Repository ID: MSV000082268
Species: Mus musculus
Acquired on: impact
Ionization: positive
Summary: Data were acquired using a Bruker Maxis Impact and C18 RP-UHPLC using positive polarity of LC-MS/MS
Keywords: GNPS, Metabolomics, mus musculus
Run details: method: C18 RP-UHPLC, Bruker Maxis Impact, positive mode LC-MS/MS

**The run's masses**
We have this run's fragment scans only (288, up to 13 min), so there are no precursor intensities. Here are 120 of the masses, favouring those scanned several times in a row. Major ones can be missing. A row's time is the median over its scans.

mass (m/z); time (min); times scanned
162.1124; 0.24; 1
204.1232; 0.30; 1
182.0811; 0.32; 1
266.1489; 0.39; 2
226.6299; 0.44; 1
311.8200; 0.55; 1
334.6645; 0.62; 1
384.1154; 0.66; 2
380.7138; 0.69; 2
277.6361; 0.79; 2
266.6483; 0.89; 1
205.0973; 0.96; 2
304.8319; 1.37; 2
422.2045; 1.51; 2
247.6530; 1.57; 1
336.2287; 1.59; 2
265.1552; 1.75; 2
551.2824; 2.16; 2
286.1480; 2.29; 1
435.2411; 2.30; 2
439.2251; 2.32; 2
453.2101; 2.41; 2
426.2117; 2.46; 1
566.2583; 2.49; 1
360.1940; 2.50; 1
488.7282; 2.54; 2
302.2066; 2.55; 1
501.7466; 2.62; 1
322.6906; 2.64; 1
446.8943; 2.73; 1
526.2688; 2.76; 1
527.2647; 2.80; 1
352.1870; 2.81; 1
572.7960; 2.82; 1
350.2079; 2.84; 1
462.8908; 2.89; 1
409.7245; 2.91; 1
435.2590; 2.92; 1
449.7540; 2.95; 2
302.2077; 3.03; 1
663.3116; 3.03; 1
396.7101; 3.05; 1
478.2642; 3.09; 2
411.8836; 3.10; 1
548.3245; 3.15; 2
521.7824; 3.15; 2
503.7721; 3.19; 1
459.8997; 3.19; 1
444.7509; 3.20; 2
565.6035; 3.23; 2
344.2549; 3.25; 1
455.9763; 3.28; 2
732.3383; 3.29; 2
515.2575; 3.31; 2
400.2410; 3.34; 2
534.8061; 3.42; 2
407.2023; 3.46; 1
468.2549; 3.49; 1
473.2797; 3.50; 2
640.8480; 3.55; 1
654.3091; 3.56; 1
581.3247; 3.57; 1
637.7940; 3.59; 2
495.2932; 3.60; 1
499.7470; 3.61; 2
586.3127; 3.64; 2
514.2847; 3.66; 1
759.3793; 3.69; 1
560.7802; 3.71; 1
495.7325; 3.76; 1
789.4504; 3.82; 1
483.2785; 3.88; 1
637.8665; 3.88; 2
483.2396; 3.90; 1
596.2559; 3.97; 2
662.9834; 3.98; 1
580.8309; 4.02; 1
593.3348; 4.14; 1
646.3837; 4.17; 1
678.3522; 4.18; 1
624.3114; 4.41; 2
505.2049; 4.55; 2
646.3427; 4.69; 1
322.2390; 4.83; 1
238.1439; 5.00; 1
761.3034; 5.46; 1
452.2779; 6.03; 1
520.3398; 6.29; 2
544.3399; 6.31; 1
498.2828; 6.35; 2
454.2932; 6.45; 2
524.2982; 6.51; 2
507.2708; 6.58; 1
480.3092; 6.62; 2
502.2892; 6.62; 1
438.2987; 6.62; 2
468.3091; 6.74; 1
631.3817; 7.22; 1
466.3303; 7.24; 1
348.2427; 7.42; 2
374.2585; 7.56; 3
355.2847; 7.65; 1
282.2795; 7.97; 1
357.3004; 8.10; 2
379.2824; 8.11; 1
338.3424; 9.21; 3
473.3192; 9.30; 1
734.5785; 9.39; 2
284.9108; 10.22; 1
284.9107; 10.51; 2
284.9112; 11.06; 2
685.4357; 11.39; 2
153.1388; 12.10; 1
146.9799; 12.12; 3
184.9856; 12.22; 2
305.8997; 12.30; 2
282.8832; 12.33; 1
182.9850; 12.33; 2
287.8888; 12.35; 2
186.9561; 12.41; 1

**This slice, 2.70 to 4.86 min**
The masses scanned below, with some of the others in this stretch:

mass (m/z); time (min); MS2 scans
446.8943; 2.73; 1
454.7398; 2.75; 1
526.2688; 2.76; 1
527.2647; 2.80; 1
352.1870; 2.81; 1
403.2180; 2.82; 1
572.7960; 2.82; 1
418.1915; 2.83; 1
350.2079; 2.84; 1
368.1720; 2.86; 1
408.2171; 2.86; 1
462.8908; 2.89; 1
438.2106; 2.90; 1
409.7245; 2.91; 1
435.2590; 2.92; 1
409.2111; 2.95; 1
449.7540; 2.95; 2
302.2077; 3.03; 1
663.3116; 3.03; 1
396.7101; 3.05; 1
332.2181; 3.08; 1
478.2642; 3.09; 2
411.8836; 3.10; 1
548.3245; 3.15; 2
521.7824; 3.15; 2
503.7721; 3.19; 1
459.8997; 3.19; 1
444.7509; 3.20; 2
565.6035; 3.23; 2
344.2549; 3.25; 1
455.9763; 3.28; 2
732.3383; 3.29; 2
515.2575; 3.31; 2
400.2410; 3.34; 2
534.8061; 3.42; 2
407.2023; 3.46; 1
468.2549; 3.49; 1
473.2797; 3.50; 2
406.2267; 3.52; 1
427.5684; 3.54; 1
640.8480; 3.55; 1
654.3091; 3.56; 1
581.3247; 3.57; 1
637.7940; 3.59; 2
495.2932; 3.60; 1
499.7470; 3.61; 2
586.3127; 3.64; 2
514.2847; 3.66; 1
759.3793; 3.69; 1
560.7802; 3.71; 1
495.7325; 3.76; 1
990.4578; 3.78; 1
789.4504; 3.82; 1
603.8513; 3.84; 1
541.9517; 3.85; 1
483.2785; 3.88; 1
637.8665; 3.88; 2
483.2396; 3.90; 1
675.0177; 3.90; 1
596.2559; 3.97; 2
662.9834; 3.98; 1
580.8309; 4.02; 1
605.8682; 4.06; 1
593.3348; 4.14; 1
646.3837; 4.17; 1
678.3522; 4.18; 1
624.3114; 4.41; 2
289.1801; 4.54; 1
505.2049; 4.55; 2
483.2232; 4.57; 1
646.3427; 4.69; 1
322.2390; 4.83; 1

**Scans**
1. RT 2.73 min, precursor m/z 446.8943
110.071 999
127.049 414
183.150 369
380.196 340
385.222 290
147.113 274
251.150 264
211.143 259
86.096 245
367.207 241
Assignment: Low-mass fragments fit 147.113 C6H15N2O2+, 110.071 C5H8N3+, 86.096 C5H12N+. Commonly read as 110.071 (histidine immonium), 86.096 (leucine or isoleucine immonium), though other structures fit. Formula: undetermined. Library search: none.

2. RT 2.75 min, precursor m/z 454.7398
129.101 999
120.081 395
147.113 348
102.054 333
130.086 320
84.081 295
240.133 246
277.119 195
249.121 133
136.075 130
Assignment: Low-mass fragments fit 147.113 C6H15N2O2+, 136.075 C8H10NO+, 130.086 C6H12NO2+, 84.081 C5H10N+. Commonly read as 84.081 (lysine or pipecolate immonium), though other structures fit. Formula: undetermined. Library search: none.

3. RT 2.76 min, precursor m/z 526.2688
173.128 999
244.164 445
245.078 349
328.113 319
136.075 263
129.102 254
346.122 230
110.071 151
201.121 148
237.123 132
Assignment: Low-mass fragments fit 173.128 C8H17N2O2+, 110.071 C5H8N3+. Commonly read as 110.071 (histidine immonium), though other structures fit. Formula: undetermined. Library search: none.

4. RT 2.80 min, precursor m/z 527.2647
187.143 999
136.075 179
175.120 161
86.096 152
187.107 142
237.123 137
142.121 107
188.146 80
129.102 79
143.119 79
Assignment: Low-mass fragments fit 136.075 C8H10NO+, 86.096 C5H12N+. Commonly read as 136.075 (tyrosine immonium), 86.096 (leucine or isoleucine immonium), though other structures fit. Formula: undetermined. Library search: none.

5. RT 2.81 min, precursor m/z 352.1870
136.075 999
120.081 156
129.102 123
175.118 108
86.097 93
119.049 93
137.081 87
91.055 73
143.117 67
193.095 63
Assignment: Tentatively Tyr-Gly-Leu, CC(C)CC(NC(=O)CNC(=O)C(N)Cc1ccc(O)cc1)C(=O)O or a related isomer (C17H25N3O5, [M+H]+).
Structure candidates for C17H25N3O5 [M+H]+, most likely first: Tyr-Gly-Leu, CC(C)CC(NC(=O)CNC(=O)C(N)Cc1ccc(O)cc1)C(=O)O 23% | Tyr-Gly-Ile, CCC(C)C(NC(=O)CNC(=O)C(N)Cc1ccc(O)cc1)C(=O)O 7% | not listed 70%
Assigned peaks: 86.097 C5H12N+ | 91.055 C7H7+ | 119.049 C8H7O+ | 136.075 C8H10NO+ | 143.117 C7H15N2O+

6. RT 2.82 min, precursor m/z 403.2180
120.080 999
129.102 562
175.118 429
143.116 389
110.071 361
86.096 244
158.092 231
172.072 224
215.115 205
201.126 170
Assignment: Low-mass fragments fit 172.072 C6H10N3O3+, 158.092 C6H12N3O2+, 110.071 C5H8N3+, 86.096 C5H12N+. Commonly read as 110.071 (histidine immonium), 86.096 (leucine or isoleucine immonium), though other structures fit. Formula: undetermined. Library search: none.

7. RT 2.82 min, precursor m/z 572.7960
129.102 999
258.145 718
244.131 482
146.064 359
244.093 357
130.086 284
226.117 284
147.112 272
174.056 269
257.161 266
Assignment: Low-mass fragments fit 147.112 C6H15N2O2+, 130.086 C6H12NO2+. Formula: undetermined. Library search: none.

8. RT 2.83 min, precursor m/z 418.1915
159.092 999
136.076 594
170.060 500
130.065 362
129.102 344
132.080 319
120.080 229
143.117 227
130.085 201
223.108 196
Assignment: Low-mass fragments fit 132.080 C9H10N+, 130.065 C9H8N+. Commonly read as 130.065 (indole methylene), though other structures fit. Formula: undetermined. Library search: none.

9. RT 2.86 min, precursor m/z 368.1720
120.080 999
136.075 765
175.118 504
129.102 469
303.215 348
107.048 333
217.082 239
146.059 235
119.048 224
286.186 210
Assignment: Low-mass fragments fit 146.059 C9H8NO+, 136.075 C8H10NO+. Commonly read as 136.075 (tyrosine immonium), though other structures fit. Formula: undetermined. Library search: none.

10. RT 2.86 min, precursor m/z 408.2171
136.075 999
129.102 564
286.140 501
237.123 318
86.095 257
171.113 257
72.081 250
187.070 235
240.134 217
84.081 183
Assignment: Low-mass fragments fit 171.113 C8H15N2O2+, 136.075 C8H10NO+, 84.081 C5H10N+, 72.081 C4H10N+. Commonly read as 136.075 (tyrosine immonium), 84.081 (lysine or pipecolate immonium), though other structures fit. Formula: undetermined. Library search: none.

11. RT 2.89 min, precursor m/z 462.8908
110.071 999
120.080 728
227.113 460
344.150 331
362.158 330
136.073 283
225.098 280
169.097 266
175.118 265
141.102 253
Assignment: Low-mass fragments fit 169.097 C8H13N2O2+, 141.102 C7H13N2O+, 110.071 C5H8N3+. Commonly read as 110.071 (histidine immonium), though other structures fit. Formula: undetermined. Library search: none.

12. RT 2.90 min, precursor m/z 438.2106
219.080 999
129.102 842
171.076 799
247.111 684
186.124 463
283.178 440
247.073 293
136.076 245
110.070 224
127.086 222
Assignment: The ion is C20H33NNaO8+. This ion alone may not settle the call. Much of the strong signal is not assigned to this ion.

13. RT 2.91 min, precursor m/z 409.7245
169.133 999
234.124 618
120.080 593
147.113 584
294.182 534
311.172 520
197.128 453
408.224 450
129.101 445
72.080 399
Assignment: Low-mass fragments fit 169.133 C9H17N2O+, 147.113 C6H15N2O2+, 72.080 C4H10N+. Formula: undetermined. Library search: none.

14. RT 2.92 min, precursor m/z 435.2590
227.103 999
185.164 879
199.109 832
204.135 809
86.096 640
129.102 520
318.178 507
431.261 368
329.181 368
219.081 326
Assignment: Low-mass fragments fit 86.096 C5H12N+. Commonly read as 86.096 (leucine or isoleucine immonium), though other structures fit. Formula: undetermined. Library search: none.

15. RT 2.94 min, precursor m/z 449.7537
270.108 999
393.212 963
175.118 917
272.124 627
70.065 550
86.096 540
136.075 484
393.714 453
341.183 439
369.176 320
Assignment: Low-mass fragments fit 86.096 C5H12N+, 70.065 C4H8N+. Commonly read as 86.096 (leucine or isoleucine immonium), 70.065 (proline immonium), though other structures fit. Formula: undetermined. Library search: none.

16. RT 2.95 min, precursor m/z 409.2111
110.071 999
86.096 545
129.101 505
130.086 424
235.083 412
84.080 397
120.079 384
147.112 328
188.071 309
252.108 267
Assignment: Low-mass fragments fit 130.086 C6H12NO2+, 110.071 C5H8N3+, 86.096 C5H12N+, 84.080 C5H10N+. Commonly read as 110.071 (histidine immonium), 86.096 (leucine or isoleucine immonium), 84.080 (lysine or pipecolate immonium), though other structures fit. Formula: undetermined. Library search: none.

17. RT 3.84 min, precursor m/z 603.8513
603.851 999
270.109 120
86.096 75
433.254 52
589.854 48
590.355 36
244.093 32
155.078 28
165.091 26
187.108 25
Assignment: Low-mass fragments fit 86.096 C5H12N+. Commonly read as 86.096 (leucine or isoleucine immonium), though other structures fit. Formula: undetermined. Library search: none.

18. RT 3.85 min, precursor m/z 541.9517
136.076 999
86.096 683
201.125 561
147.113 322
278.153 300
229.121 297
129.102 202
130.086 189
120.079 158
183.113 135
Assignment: Low-mass fragments fit 147.113 C6H15N2O2+, 136.076 C8H10NO+, 130.086 C6H12NO2+, 86.096 C5H12N+. Commonly read as 136.076 (tyrosine immonium), 86.096 (leucine or isoleucine immonium), though other structures fit. Formula: undetermined. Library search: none.

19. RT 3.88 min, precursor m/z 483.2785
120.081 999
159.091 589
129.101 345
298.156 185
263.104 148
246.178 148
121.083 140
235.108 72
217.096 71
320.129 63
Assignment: Low-mass fragments fit 159.091 C10H11N2+. Commonly read as 159.091 (tryptophan immonium), though other structures fit. Formula: undetermined. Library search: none.

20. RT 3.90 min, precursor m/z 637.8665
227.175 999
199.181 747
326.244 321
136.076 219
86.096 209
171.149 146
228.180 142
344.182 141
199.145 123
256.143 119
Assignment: Low-mass fragments fit 171.149 C9H19N2O+, 136.076 C8H10NO+, 86.096 C5H12N+. Commonly read as 136.076 (tyrosine immonium), 86.096 (leucine or isoleucine immonium), though other structures fit. Formula: undetermined. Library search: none.

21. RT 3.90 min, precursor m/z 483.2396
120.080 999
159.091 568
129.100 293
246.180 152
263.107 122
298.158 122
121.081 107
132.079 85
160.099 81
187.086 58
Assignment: Low-mass fragments fit 159.091 C10H11N2+. Commonly read as 159.091 (tryptophan immonium), though other structures fit. Formula: undetermined. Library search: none.

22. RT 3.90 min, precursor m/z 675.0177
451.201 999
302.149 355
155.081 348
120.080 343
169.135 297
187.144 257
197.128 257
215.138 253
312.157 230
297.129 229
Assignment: Low-mass fragments fit 155.081 C7H11N2O2+. Formula: undetermined. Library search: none.

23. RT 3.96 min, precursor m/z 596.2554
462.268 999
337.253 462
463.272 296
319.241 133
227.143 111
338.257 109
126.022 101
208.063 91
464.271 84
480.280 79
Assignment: Tentatively 3-Sulfocholyltaurine, CC(CCC(=O)NCCS(=O)(=O)O)C1CCC2C3C(O)CC4CC(OS(=O)(=O)O)CCC4(C)C3CC(O)C12C or a related isomer (C26H45NO10S2, [M+H]+).
Structure candidates for C26H45NO10S2 [M+H]+, most likely first: 3-Sulfocholyltaurine, CC(CCC(=O)NCCS(=O)(=O)O)C1CCC2C3C(O)CC4CC(OS(=O)(=O)O)CCC4(C)C3CC(O)C12C 40% | CC(CCC(=O)NCCS(=O)(=O)O)C1CCC2C3C(OS(=O)(=O)O)CC4CC(O)CCC4(C)C3CC(O)C12C 13% | CC(CCC(=O)NCCS(=O)(=O)O)C1CCC2C3C(OS(=O)(=O)O)C(O)C4CC(O)CCC4(C)C3CCC12C 6% | not listed 41%
Assigned peaks: 126.022 C2H8NO3S+ | 208.063 C7H14NO4S+ | 227.143 C16H19O+ | 319.241 C24H31+ | 337.253 C24H33O+ | 462.268 C22H40NO9+ (C4H6OS2 lost)

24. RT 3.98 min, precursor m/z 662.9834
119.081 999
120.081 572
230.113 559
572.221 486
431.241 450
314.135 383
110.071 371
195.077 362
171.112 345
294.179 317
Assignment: Low-mass fragments fit 171.112 C8H15N2O2+, 119.081 C4H11N2O2+, 110.071 C5H8N3+. Commonly read as 110.071 (histidine immonium), though other structures fit. Formula: undetermined. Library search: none.

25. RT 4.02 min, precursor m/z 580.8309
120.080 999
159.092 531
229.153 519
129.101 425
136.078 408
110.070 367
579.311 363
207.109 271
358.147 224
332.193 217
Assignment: Formula: undetermined. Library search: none.

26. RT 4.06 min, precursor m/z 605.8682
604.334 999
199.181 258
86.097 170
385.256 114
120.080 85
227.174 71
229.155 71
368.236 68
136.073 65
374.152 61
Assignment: Low-mass fragments fit 86.097 C5H12N+. Commonly read as 86.097 (leucine or isoleucine immonium), though other structures fit. Formula: undetermined. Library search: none.

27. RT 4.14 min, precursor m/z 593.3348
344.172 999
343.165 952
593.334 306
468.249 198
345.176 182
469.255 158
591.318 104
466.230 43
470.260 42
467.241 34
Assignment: C33H45N4O6+; most likely C33H44N4O6 as [M+H]+. No structure assigned.
Structure candidates for C33H44N4O6 [M+H]+, most likely first: CCC1=C(C)C(=O)NC1CC1=NC(=Cc2[nH]c(CC3NC(=O)C(CC)C3C)c(C)c2CCC(=O)O)C(CCC(=O)O)=C1C (in silico) 12% | CCC=C(C)C(Cc1[nH]c(C=C2N=C(CC3NC(=O)C(C)=C3CC)C(C)=C2CCC(=O)O)c(CCC(=O)O)c1C)NC=O 4% | not listed 84%
Assigned peaks: 343.165 C19H23N2O4+ | 344.172 C19H24N2O4+• | 468.249 C26H34N3O5+ (C7H11NO lost) | 469.255 C26H35N3O5+• | 593.334 C33H45N4O6+ (precursor)

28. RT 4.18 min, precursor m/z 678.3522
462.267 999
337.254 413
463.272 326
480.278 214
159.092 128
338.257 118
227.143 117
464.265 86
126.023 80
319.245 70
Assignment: The ion is C32H56NO12S+.

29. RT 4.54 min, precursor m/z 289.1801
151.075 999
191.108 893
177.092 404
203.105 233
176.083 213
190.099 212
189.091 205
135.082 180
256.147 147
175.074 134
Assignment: C18H25O3+; most likely C18H24O3 as [M+H]+. No structure assigned.
Assigned peaks: 151.075 C9H11O2+ (C9H14O lost) | 175.074 C11H11O2+ (C7H14O lost) | 176.083 C11H12O2+• | 177.092 C11H13O2+ (C7H12O lost) | 189.091 C12H13O2+ (C6H12O lost) | 190.099 C12H14O2+• | 203.105 C13H15O2+ (C5H10O lost)

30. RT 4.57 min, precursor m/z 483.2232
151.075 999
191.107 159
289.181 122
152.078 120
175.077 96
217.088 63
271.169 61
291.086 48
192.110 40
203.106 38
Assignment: C24H35O10+; most likely C24H34O10 as [M+H]+. No structure assigned. This scan alone may not settle the call.
Assigned peaks: 151.075 C9H11O2+ | 191.107 C12H15O2+ | 271.169 C18H23O2+ | 291.086 C15H15O6+ (C9H20O4 lost)

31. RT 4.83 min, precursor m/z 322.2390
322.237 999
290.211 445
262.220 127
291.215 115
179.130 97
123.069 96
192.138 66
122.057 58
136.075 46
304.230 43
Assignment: C19H32NO3+; most likely C19H31NO3 as [M+H]+. No structure assigned. This scan alone may not settle the call.
Structure candidates for C19H31NO3 [M+H]+, most likely first: Penicolinate D, COC(=O)c1ccc(CCCCCCCCCCC(C)O)cn1 8% | CCCCCCCCC1CCC(O)c2[nH]c(C)c(OC)c(=O)c21 3% | not listed 89%
Assigned peaks: 123.069 C7H9NO+• | 136.075 C8H10NO+ (C11H22O2 lost) | 179.130 C11H17NO+• | 192.138 C12H18NO+ (C7H14O2 lost) | 290.211 C18H28NO2+ (CH4O lost) | 322.237 C19H32NO3+ (precursor)

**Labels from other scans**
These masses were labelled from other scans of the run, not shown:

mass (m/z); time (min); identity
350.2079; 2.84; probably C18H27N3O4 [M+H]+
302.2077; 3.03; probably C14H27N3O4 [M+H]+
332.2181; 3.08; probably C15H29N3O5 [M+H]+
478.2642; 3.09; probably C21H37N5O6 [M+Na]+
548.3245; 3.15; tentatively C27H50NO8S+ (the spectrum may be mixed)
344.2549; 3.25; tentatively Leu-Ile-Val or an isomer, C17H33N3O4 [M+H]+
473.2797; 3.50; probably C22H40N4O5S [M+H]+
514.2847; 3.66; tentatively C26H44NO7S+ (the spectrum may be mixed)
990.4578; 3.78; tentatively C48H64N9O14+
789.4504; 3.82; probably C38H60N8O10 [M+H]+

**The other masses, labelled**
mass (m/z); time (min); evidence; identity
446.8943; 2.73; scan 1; no label
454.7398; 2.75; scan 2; no label
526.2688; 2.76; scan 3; no label
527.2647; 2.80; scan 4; no label
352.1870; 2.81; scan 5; tentatively Tyr-Gly-Leu or an isomer, C17H25N3O5 [M+H]+
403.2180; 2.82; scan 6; no label
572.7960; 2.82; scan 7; no label
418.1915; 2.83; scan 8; no label
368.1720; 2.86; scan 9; no label
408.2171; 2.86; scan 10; no label
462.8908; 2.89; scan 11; no label
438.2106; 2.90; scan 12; probably C20H33NNaO8+ (the spectrum may be mixed)
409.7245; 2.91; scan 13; no label
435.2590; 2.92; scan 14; no label
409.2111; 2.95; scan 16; no label
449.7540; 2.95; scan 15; no label
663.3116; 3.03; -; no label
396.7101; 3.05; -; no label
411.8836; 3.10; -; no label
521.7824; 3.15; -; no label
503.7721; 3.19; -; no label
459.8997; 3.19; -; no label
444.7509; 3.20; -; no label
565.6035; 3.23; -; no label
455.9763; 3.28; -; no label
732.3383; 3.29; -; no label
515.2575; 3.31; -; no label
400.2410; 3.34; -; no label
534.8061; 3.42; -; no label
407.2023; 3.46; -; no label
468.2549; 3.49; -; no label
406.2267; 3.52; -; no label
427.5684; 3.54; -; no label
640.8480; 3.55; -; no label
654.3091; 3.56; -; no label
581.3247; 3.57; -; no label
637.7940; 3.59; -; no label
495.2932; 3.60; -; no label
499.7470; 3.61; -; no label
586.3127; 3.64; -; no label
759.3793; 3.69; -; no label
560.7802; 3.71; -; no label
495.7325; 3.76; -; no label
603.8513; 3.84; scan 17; no label
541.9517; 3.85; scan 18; no label
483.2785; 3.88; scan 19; no label
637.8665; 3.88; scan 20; no label
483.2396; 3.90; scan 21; no label
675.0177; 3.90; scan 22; no label
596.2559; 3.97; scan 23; tentatively 3-Sulfocholyltaurine or an isomer, C26H45NO10S2 [M+H]+
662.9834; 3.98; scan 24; no label
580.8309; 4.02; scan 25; no label
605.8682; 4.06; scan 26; no label
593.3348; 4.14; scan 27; probably C33H44N4O6 [M+H]+
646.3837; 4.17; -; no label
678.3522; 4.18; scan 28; probably C32H56NO12S+
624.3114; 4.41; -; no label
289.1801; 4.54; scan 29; probably C18H24O3 [M+H]+
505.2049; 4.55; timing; probably [M+Na]+ of the molecule that gives 483.2232 (C24H34O10)
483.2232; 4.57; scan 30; probably C24H34O10 [M+H]+
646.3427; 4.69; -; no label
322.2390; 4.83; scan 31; probably C19H31NO3 [M+H]+

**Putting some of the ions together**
- At 4.57 min, 2 masses probably come from one molecule, C24H34O10: 483.2232 [M+H]+ and 505.2049 [M+Na]+.